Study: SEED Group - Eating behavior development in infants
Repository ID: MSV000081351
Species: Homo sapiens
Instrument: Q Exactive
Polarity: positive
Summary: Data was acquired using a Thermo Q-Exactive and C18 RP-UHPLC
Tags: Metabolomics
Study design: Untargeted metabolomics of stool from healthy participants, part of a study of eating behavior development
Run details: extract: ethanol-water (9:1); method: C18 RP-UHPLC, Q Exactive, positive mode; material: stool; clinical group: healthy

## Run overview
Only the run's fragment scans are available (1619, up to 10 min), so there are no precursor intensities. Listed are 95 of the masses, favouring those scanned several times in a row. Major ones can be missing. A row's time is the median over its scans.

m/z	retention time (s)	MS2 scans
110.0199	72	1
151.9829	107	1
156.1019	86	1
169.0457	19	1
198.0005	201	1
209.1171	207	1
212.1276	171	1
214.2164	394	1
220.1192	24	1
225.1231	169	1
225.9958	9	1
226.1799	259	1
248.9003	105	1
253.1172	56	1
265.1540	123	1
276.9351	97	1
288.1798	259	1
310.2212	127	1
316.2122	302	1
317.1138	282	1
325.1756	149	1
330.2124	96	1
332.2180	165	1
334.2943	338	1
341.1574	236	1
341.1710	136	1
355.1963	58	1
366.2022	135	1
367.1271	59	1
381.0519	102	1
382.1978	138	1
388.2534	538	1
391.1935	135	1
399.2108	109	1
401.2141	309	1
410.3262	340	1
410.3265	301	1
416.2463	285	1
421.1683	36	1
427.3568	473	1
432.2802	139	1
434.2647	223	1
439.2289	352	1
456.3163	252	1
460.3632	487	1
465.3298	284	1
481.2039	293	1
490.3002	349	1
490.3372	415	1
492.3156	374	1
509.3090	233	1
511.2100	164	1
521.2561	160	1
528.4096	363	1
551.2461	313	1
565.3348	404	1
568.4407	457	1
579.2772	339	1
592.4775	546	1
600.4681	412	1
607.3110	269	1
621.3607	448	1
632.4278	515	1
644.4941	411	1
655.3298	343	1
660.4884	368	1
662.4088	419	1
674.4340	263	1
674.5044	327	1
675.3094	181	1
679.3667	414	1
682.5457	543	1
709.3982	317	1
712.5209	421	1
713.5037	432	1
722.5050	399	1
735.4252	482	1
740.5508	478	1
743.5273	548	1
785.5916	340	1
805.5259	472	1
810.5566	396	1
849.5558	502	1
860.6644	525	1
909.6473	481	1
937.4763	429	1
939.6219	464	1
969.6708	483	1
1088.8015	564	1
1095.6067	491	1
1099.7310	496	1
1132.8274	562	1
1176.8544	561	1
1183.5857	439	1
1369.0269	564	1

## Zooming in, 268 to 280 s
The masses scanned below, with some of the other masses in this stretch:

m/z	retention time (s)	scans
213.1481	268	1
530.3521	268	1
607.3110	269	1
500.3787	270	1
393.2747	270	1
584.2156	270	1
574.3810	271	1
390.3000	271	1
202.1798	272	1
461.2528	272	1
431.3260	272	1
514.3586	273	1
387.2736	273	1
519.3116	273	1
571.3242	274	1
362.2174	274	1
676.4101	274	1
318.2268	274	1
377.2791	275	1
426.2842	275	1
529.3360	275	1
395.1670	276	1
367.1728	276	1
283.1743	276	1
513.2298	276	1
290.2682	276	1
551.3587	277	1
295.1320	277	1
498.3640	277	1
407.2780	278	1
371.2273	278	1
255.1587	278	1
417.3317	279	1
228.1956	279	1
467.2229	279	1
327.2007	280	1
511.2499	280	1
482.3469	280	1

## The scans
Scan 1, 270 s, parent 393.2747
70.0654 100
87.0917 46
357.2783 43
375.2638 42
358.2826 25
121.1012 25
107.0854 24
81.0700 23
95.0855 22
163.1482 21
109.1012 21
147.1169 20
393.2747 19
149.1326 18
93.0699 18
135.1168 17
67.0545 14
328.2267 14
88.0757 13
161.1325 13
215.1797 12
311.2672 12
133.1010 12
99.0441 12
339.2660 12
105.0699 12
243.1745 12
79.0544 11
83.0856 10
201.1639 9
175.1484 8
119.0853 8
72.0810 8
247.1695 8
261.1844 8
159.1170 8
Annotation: Losses from the precursor: H2O to 375.2638. By mass alone: 163.1482 C12H19+, 161.1325 C12H17+, 159.1170 C12H15+, 149.1326 C11H17+, 147.1169 C11H15+, 135.1168 C10H15+, 121.1012 C9H13+, 119.0853 C9H11+, 109.1012 C8H13+, 107.0854 C8H11+, 105.0699 C8H9+, 99.0441 C5H7O2+, 95.0855 C7H11+, 93.0699 C7H9+, 88.0757 C4H10NO+, 87.0917 C4H11N2+, 83.0856 C6H11+, 81.0700 C6H9+, 79.0544 C6H7+, 72.0810 C4H10N+, 70.0654 C4H8N+, 67.0545 C5H7+. No confident formula. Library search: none.

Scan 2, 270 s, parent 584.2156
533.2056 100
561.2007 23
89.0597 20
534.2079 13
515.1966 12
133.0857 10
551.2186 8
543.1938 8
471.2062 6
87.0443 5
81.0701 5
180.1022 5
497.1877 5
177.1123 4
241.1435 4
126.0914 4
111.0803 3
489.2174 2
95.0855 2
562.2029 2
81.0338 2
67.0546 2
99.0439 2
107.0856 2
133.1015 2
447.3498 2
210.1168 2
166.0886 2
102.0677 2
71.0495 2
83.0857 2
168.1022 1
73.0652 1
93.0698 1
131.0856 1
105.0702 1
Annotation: By mass alone: 89.0597 C4H9O2+, 87.0443 C4H7O2+, 81.0701 C6H9+. Tentative formulas, best first: C23H38NO16+ 0.41; C21H39NNaO16+ 0.26. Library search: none.

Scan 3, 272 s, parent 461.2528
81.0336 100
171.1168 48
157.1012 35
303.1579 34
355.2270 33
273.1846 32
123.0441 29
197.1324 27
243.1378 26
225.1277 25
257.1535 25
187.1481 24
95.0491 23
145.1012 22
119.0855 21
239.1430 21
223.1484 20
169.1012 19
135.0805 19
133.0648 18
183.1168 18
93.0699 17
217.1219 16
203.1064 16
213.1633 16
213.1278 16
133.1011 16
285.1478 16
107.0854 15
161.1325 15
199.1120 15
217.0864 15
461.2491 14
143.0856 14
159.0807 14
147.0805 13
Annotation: C26H37O7+; most likely C26H36O7 as [M+H]+. No structure assigned.
Peaks:
81.0336 C5H5O+
93.0699 C7H9+
95.0491 C6H7O+
107.0854 C8H11+
119.0855 C9H11+
123.0441 C7H7O2+
133.0648 C9H9O+
135.0805 C9H11O+
143.0856 C11H11+
145.1012 C11H13+
147.0805 C10H11O+
157.1012 C12H13+
159.0807 C11H11O+
161.1325 C12H17+
169.1012 C13H13+
171.1168 C13H15+
183.1168 C14H15+
187.1481 C14H19+
197.1324 C15H17+
199.1120 C14H15O+
203.1064 C13H15O2+
213.1278 C15H17O+
213.1633 C16H21+
217.0864 C13H13O3+
217.1219 C14H17O2+
223.1484 C17H19+
225.1277 C16H17O+
239.1430 C17H19O+
243.1378 C16H19O2+
257.1535 C17H21O2+
273.1846 C18H25O2+
285.1478 C18H21O3+
303.1579 C18H23O4+
355.2270 C23H31O3+
461.2491 precursor

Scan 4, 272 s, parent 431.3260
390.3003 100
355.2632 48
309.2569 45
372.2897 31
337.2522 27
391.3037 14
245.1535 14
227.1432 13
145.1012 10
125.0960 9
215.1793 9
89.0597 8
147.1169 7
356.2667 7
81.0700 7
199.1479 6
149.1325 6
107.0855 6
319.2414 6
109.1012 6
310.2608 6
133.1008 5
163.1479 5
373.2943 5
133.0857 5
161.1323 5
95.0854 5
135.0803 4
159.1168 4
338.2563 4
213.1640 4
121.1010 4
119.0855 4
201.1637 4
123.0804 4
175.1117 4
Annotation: Tentative formulas, best first: C26H43N2O3+ 0.62. Top candidate: [M+H]+ of C26H42N2O3. If C26H43N2O3+: peaks explained: 390.3003 C24H40NO3+, 372.2897 C24H38NO2+, 355.2632 C24H35O2+, 337.2522 C24H33O+, 319.2414 C24H31+, 309.2569 C23H33+, 245.1535 C16H21O2+, 227.1432 C16H19O+, 215.1793 C16H23+, 213.1640 C16H21+, 201.1637 C15H21+, 199.1479 C15H19+, 163.1479 C12H19+, 161.1323 C12H17+, 159.1168 C12H15+, 149.1325 C11H17+, 147.1169 C11H15+, 145.1012 C11H13+, 135.0803 C9H11O+, 125.0960 C8H13O+, 121.1010 C9H13+, 119.0855 C9H11+, 109.1012 C8H13+, 107.0855 C8H11+, 95.0854 C7H11+, 81.0700 C6H9+. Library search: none.

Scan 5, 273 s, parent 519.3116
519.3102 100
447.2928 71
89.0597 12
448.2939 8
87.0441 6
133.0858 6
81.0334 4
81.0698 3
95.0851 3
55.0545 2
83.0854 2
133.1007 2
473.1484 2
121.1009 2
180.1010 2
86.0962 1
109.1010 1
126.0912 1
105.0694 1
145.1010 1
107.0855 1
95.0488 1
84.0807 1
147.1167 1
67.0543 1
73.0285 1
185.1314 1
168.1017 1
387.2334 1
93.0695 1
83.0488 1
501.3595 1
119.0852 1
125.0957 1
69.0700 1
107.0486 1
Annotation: By mass alone: 89.0597 C4H9O2+, 87.0441 C4H7O2+. No confident formula. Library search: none.

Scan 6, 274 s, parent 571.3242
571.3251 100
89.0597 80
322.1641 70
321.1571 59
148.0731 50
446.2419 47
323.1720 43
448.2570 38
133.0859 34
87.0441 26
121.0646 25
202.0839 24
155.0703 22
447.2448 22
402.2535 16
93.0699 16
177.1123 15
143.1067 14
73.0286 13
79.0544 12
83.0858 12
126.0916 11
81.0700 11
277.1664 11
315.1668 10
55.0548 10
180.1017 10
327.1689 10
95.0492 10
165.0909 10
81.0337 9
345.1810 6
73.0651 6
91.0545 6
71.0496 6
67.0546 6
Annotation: By mass alone: 155.0703 C8H11O3+, 143.1067 C8H15O2+, 126.0916 C7H12NO+, 95.0492 C6H7O+, 93.0699 C7H9+, 91.0545 C7H7+, 89.0597 C4H9O2+, 87.0441 C4H7O2+, 83.0858 C6H11+, 81.0700 C6H9+, 81.0337 C5H5O+, 79.0544 C6H7+, 73.0651 C4H9O+, 73.0286 C3H5O2+, 71.0496 C4H7O+, 67.0546 C5H7+, 55.0548 C4H7+. No confident formula. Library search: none.

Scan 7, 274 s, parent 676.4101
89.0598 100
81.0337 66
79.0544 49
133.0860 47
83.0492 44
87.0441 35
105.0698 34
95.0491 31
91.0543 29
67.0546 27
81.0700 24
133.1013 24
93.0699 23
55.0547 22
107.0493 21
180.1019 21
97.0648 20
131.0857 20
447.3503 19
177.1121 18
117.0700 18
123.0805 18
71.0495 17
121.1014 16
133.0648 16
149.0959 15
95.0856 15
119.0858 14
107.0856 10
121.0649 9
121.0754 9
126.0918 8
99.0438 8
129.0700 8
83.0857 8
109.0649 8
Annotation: Tentative composition C30H62NO15+. A better scan would help confirm this.
Peaks:
55.0547 C4H7+
67.0546 C5H7+
71.0495 C4H7O+
79.0544 C6H7+
81.0337 C5H5O+
81.0700 C6H9+
83.0492 C5H7O+
83.0857 C6H11+
87.0441 C4H7O2+
89.0598 C4H9O2+
91.0543 C7H7+
93.0699 C7H9+
95.0491 C6H7O+
95.0856 C7H11+
97.0648 C6H9O+
99.0438 C5H7O2+
105.0698 C8H9+
107.0493 C7H7O+
107.0856 C8H11+
109.0649 C7H9O+
117.0700 C9H9+
119.0858 C9H11+
121.0649 C8H9O+
121.1014 C9H13+
123.0805 C8H11O+
129.0700 C10H9+
131.0857 C10H11+
133.0648 C9H9O+
149.0959 C10H13O+
177.1121 C8H17O4+
180.1019 C10H14NO2+

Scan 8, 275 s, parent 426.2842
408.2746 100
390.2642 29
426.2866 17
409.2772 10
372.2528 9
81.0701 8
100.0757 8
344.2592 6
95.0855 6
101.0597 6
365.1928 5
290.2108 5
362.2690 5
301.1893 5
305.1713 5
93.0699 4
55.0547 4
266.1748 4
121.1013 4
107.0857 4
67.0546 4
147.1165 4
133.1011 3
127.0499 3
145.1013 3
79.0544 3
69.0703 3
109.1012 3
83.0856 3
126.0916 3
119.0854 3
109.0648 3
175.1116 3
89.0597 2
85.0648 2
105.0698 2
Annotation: C23H40NO6+; most likely C23H39NO6 as [M+H]+. No structure assigned.
Peaks:
55.0547 C4H7+
81.0701 C6H9+
93.0699 C7H9+
95.0855 C7H11+
100.0757 C5H10NO+
101.0597 C5H9O2+
266.1748 C15H24NO3+
290.2108 C18H28NO2+
344.2592 C22H34NO2+
362.2690 C22H36NO3+ loss of CH2O2 + H2O
372.2528 C23H34NO3+ loss of 3 H2O
390.2642 C23H36NO4+ loss of 2 H2O
408.2746 C23H38NO5+ loss of H2O
426.2866 precursor

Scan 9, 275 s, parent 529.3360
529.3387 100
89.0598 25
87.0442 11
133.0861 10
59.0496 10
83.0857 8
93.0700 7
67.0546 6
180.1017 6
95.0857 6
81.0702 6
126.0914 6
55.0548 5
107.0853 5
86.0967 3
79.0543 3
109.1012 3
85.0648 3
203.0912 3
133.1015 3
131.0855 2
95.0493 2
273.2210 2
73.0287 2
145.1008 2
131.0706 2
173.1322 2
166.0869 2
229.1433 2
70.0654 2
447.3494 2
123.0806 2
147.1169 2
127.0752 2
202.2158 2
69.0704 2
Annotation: By mass alone: 173.1322 C13H17+, 166.0869 C9H12NO2+, 147.1169 C11H15+, 145.1008 C11H13+, 131.0855 C10H11+, 131.0706 C6H11O3+, 126.0914 C7H12NO+, 123.0806 C8H11O+, 109.1012 C8H13+, 107.0853 C8H11+, 95.0857 C7H11+, 95.0493 C6H7O+, 93.0700 C7H9+, 89.0598 C4H9O2+, 87.0442 C4H7O2+, 86.0967 C5H12N+, 85.0648 C5H9O+, 83.0857 C6H11+, 81.0702 C6H9+, 79.0543 C6H7+, 73.0287 C3H5O2+, 70.0654 C4H8N+, 69.0704 C5H9+, 67.0546 C5H7+, 59.0496 C3H7O+, 55.0548 C4H7+. No confident formula. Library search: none.

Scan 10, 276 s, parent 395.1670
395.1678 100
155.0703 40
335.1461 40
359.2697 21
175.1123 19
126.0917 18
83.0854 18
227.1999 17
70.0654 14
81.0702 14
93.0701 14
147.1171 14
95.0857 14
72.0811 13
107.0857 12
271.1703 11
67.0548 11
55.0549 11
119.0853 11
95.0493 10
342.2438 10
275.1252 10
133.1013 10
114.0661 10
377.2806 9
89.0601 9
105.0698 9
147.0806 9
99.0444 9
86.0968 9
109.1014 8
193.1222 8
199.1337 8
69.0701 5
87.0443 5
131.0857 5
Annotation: Losses from the precursor: C2H4O2 to 335.1461. By mass alone: 155.0703 C8H11O3+, 147.1171 C11H15+, 131.0857 C10H11+, 126.0917 C7H12NO+, 119.0853 C9H11+, 109.1014 C8H13+, 107.0857 C8H11+, 105.0698 C8H9+, 99.0444 C5H7O2+, 95.0857 C7H11+, 95.0493 C6H7O+, 93.0701 C7H9+, 89.0601 C4H9O2+, 87.0443 C4H7O2+, 86.0968 C5H12N+, 83.0854 C6H11+, 81.0702 C6H9+, 72.0811 C4H10N+, 70.0654 C4H8N+, 69.0701 C5H9+, 67.0548 C5H7+, 55.0549 C4H7+. No confident formula. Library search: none.

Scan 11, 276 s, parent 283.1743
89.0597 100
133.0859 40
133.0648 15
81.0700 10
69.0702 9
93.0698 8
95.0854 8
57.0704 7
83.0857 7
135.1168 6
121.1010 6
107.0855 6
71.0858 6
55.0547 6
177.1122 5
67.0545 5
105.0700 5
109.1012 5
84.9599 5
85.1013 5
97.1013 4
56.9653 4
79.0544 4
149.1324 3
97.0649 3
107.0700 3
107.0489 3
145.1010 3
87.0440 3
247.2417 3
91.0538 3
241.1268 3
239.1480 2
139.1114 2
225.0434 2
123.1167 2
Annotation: [M+H]+ of C12H26O7, probably Hexaethylene glycol, OCCOCCOCCOCCOCCOCCO.
Chance of each structure for C12H26O7 [M+H]+:
Hexaethylene glycol, OCCOCCOCCOCCOCCOCCO, p=79%
not listed, p=21%
Peaks:
55.0547 C4H7+
57.0704 C4H9+
67.0545 C5H7+
69.0702 C5H9+
71.0858 C5H11+
81.0700 C6H9+
83.0857 C6H11+
85.1013 C6H13+
89.0597 C4H9O2+ (*CCOCCO)
93.0698 C7H9+
95.0854 C7H11+
97.1013 C7H13+
105.0700 C8H9+
107.0855 C8H11+
109.1012 C8H13+
121.1010 C9H13+
133.0648 C9H9O+
135.1168 C10H15+
177.1122 C8H17O4+ (*CCOCCOCCOCCO)

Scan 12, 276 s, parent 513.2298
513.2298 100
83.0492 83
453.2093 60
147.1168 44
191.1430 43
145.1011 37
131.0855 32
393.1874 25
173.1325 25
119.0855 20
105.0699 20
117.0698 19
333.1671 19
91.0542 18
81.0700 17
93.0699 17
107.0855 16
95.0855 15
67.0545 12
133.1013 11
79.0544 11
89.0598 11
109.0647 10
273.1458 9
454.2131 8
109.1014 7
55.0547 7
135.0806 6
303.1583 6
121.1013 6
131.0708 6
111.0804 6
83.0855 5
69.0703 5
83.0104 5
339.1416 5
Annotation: C23H38NaO11+; most likely C23H38O11 as [M+Na]+. No structure assigned.
Peaks:
55.0547 C4H7+
67.0545 C5H7+
69.0703 C5H9+
79.0544 C6H7+
81.0700 C6H9+
83.0104 C2H4NaO2+
83.0492 C5H7O+
83.0855 C6H11+
89.0598 C4H9O2+
91.0542 C7H7+
93.0699 C7H9+
95.0855 C7H11+
105.0699 C8H9+
107.0855 C8H11+
109.0647 C7H9O+
109.1014 C8H13+
111.0804 C7H11O+
117.0698 C9H9+
119.0855 C9H11+
121.1013 C9H13+
131.0708 C6H11O3+
131.0855 C10H11+
135.0806 C9H11O+
145.1011 C11H13+
147.1168 C11H15+
173.1325 C13H17+
191.1430 C13H19O+
273.1458 C15H22NaO3+
333.1671 C17H26NaO5+
339.1416 C15H24NaO7+
393.1874 C19H30NaO7+
453.2093 C21H34NaO9+ loss of C2H4O2
513.2298 precursor

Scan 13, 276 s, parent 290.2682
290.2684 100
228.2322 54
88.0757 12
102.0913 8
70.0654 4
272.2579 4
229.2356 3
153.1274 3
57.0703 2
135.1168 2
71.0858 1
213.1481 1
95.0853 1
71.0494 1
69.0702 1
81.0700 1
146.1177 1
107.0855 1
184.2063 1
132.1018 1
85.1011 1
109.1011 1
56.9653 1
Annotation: C16H36NO3+; most likely C16H35NO3 as [M+H]+. No structure assigned.
Chance of each structure for C16H35NO3 [M+H]+:
N,N-bis(2-hydroxyethyl)dodecan-1-amine oxide, CCCCCCCCCCCC[N+]([O-])(CCO)CCO, p=23%
2-[decyl-[2-(2-hydroxyethoxy)ethyl]amino]ethanol, CCCCCCCCCCN(CCO)CCOCCO, p=21%
1-[bis(2-hydroxyethyl)amino]dodecan-2-ol, CCCCCCCCCCC(O)CN(CCO)CCO, p=5%
not listed, p=51%
Peaks:
57.0703 C4H9+
70.0654 C4H8N+
88.0757 C4H10NO+
102.0913 C5H12NO+
153.1274 C10H17O+
228.2322 C14H30NO+ loss of C2H6O2
272.2579 C16H34NO2+ loss of H2O
290.2684 precursor

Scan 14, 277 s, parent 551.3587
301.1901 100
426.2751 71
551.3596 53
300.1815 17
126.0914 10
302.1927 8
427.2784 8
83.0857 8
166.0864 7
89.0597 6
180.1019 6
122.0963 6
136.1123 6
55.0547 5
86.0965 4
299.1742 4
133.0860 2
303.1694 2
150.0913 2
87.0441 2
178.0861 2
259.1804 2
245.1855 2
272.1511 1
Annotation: Tentative composition C32H47N4O4+.
Peaks:
55.0547 C4H7+
83.0857 C6H11+
86.0965 C5H12N+
122.0963 C8H12N+
126.0914 C7H12NO+
136.1123 C9H14N+
166.0864 C9H12NO2+
180.1019 C10H14NO2+
299.1742 C18H23N2O2+
300.1815 C18H24N2O2+•
301.1901 C18H25N2O2+
426.2751 C25H36N3O3+
551.3596 precursor

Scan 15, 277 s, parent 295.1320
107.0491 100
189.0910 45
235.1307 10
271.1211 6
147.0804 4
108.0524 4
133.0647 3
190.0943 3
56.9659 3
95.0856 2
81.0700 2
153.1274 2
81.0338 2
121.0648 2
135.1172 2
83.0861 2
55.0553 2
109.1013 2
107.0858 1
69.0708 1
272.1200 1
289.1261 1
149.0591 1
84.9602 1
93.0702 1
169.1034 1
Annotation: C19H19O3+; most likely C19H18O3 as [M+H]+. No structure assigned.
Chance of each structure:
1,7-bis(4-hydroxyphenyl)hepta-4E-6E-dien-3-one, O=C(C=CC=Cc1ccc(O)cc1)CCc1ccc(O)cc1 as [M+H]+, p=46%
Tetrahydrobisdemethoxydiferuloylmethane, O=C(CCc1ccc(O)cc1)CC(=O)CCc1ccc(O)cc1 as [M+H-H2O]+, p=7%
7-(4-hydroxyphenyl)-1-phenylhept-1-ene-3,5-dione, O=C(C=Cc1ccccc1)CC(=O)CCc1ccc(O)cc1 as [M+H]+, p=3%
not listed, p=44%
Peaks:
107.0491 C7H7O+
147.0804 C10H11O+
189.0910 C12H13O2+

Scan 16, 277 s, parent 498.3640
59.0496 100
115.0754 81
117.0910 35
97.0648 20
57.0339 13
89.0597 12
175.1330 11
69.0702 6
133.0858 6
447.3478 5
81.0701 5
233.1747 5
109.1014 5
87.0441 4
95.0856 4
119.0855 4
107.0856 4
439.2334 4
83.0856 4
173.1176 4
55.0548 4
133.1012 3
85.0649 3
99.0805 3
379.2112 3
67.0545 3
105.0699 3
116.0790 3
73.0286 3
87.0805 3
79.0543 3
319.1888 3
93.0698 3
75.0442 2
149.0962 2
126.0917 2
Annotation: C24H52NO9+; most likely C24H48O9 as [M+NH4]+. No structure assigned.
Peaks:
57.0339 C3H5O+
59.0496 C3H7O+
69.0702 C5H9+
81.0701 C6H9+
87.0441 C4H7O2+
89.0597 C4H9O2+
95.0856 C7H11+
97.0648 C6H9O+
109.1014 C8H13+
115.0754 C6H11O2+
117.0910 C6H13O2+
119.0855 C9H11+
175.1330 C9H19O3+
233.1747 C12H25O4+

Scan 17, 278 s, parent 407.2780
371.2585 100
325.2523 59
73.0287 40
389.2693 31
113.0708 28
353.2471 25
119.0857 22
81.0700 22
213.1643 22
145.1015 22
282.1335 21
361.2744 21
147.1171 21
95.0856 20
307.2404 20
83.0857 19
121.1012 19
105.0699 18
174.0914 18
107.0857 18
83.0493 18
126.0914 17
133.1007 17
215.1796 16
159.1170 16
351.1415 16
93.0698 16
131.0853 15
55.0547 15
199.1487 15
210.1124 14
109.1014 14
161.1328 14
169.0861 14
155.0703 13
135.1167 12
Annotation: C24H39O5+; most likely C24H38O5 as [M+H]+. No structure assigned.
Peaks:
55.0547 C4H7+
73.0287 C3H5O2+
81.0700 C6H9+
83.0493 C5H7O+
83.0857 C6H11+
93.0698 C7H9+
95.0856 C7H11+
105.0699 C8H9+
107.0857 C8H11+
109.1014 C8H13+
119.0857 C9H11+
121.1012 C9H13+
131.0853 C10H11+
135.1167 C10H15+
145.1015 C11H13+
147.1171 C11H15+
155.0703 C8H11O3+
159.1170 C12H15+
161.1328 C12H17+
169.0861 C9H13O3+
199.1487 C15H19+
213.1643 C16H21+
215.1796 C16H23+
307.2404 C23H31+
325.2523 C23H33O+
353.2471 C24H33O2+ loss of 3 H2O
361.2744 C23H37O3+ loss of CH2O2
371.2585 C24H35O3+ loss of 2 H2O
389.2693 C24H37O4+ loss of H2O

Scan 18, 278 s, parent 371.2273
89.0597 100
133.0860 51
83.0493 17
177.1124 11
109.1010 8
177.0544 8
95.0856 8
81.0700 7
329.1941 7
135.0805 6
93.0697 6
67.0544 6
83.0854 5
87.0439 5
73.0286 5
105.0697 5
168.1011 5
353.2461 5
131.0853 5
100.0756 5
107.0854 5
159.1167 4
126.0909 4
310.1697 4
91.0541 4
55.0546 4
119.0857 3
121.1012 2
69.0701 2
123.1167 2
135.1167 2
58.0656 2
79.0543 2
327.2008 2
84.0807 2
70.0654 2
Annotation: Tentative composition C16H35O9+.
Peaks:
67.0544 C5H7+
73.0286 C3H5O2+
81.0700 C6H9+
83.0493 C5H7O+
83.0854 C6H11+
87.0439 C4H7O2+
89.0597 C4H9O2+
93.0697 C7H9+
95.0856 C7H11+
105.0697 C8H9+
107.0854 C8H11+
109.1010 C8H13+
131.0853 C10H11+
135.0805 C9H11O+
159.1167 C12H15+
177.0544 C10H9O3+
177.1124 C8H17O4+

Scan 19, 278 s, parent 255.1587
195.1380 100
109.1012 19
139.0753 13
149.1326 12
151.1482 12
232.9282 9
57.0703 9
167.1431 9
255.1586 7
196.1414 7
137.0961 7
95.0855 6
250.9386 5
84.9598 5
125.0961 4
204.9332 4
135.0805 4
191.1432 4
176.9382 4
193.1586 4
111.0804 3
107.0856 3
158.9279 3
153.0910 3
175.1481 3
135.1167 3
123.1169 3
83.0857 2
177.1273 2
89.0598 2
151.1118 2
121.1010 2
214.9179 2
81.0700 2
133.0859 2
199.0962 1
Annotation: C14H23O4+; most likely C14H22O4 as [M+H]+. No structure assigned.
Peaks:
57.0703 C4H9+
95.0855 C7H11+
109.1012 C8H13+
125.0961 C8H13O+
135.0805 C9H11O+
137.0961 C9H13O+
139.0753 C8H11O2+
149.1326 C11H17+
151.1482 C11H19+
167.1431 C11H19O+ loss of C3H4O3
191.1432 C13H19O+ loss of CH2O2 + H2O
195.1380 C12H19O2+ loss of C2H4O2
255.1586 precursor

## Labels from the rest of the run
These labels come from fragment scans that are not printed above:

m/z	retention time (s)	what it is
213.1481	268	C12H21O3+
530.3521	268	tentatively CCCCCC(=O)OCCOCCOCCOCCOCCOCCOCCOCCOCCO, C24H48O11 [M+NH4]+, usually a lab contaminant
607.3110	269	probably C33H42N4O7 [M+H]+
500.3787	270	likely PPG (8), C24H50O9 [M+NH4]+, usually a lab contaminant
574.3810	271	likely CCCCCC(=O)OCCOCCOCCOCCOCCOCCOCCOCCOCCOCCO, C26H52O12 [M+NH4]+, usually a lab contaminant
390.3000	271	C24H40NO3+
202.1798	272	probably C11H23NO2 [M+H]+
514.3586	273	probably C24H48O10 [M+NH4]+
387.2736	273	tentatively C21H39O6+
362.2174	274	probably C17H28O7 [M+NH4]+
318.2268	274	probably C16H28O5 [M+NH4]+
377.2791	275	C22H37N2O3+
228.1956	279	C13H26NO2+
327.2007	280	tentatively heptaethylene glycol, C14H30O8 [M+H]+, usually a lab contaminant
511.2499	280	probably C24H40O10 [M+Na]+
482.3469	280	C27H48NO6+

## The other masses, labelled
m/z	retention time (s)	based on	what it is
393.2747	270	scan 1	unassigned
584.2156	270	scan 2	unassigned
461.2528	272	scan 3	probably C26H36O7 [M+H]+
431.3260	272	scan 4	unassigned
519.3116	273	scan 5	unassigned
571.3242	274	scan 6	unassigned
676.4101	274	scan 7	tentatively C30H62NO15+
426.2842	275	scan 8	probably C23H39NO6 [M+H]+
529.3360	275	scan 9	unassigned
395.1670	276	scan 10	unassigned
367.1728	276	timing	probably [M+Na]+ of the molecule that gives 362.2174 (C17H28O7)
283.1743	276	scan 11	likely Hexaethylene glycol, C12H26O7 [M+H]+, usually a lab contaminant
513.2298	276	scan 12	probably C23H38O11 [M+Na]+
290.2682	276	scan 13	probably C16H35NO3 [M+H]+
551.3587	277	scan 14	tentatively C32H47N4O4+
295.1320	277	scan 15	probably C19H18O3 [M+H]+
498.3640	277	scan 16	probably C24H48O9 [M+NH4]+
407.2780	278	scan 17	probably C24H38O5 [M+H]+
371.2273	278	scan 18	tentatively C16H35O9+
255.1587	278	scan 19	probably C14H22O4 [M+H]+
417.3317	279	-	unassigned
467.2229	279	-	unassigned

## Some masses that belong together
- At 274 s, 2 masses probably come from one molecule, C17H28O7: 362.2174 [M+NH4]+ and 367.1728 [M+Na]+.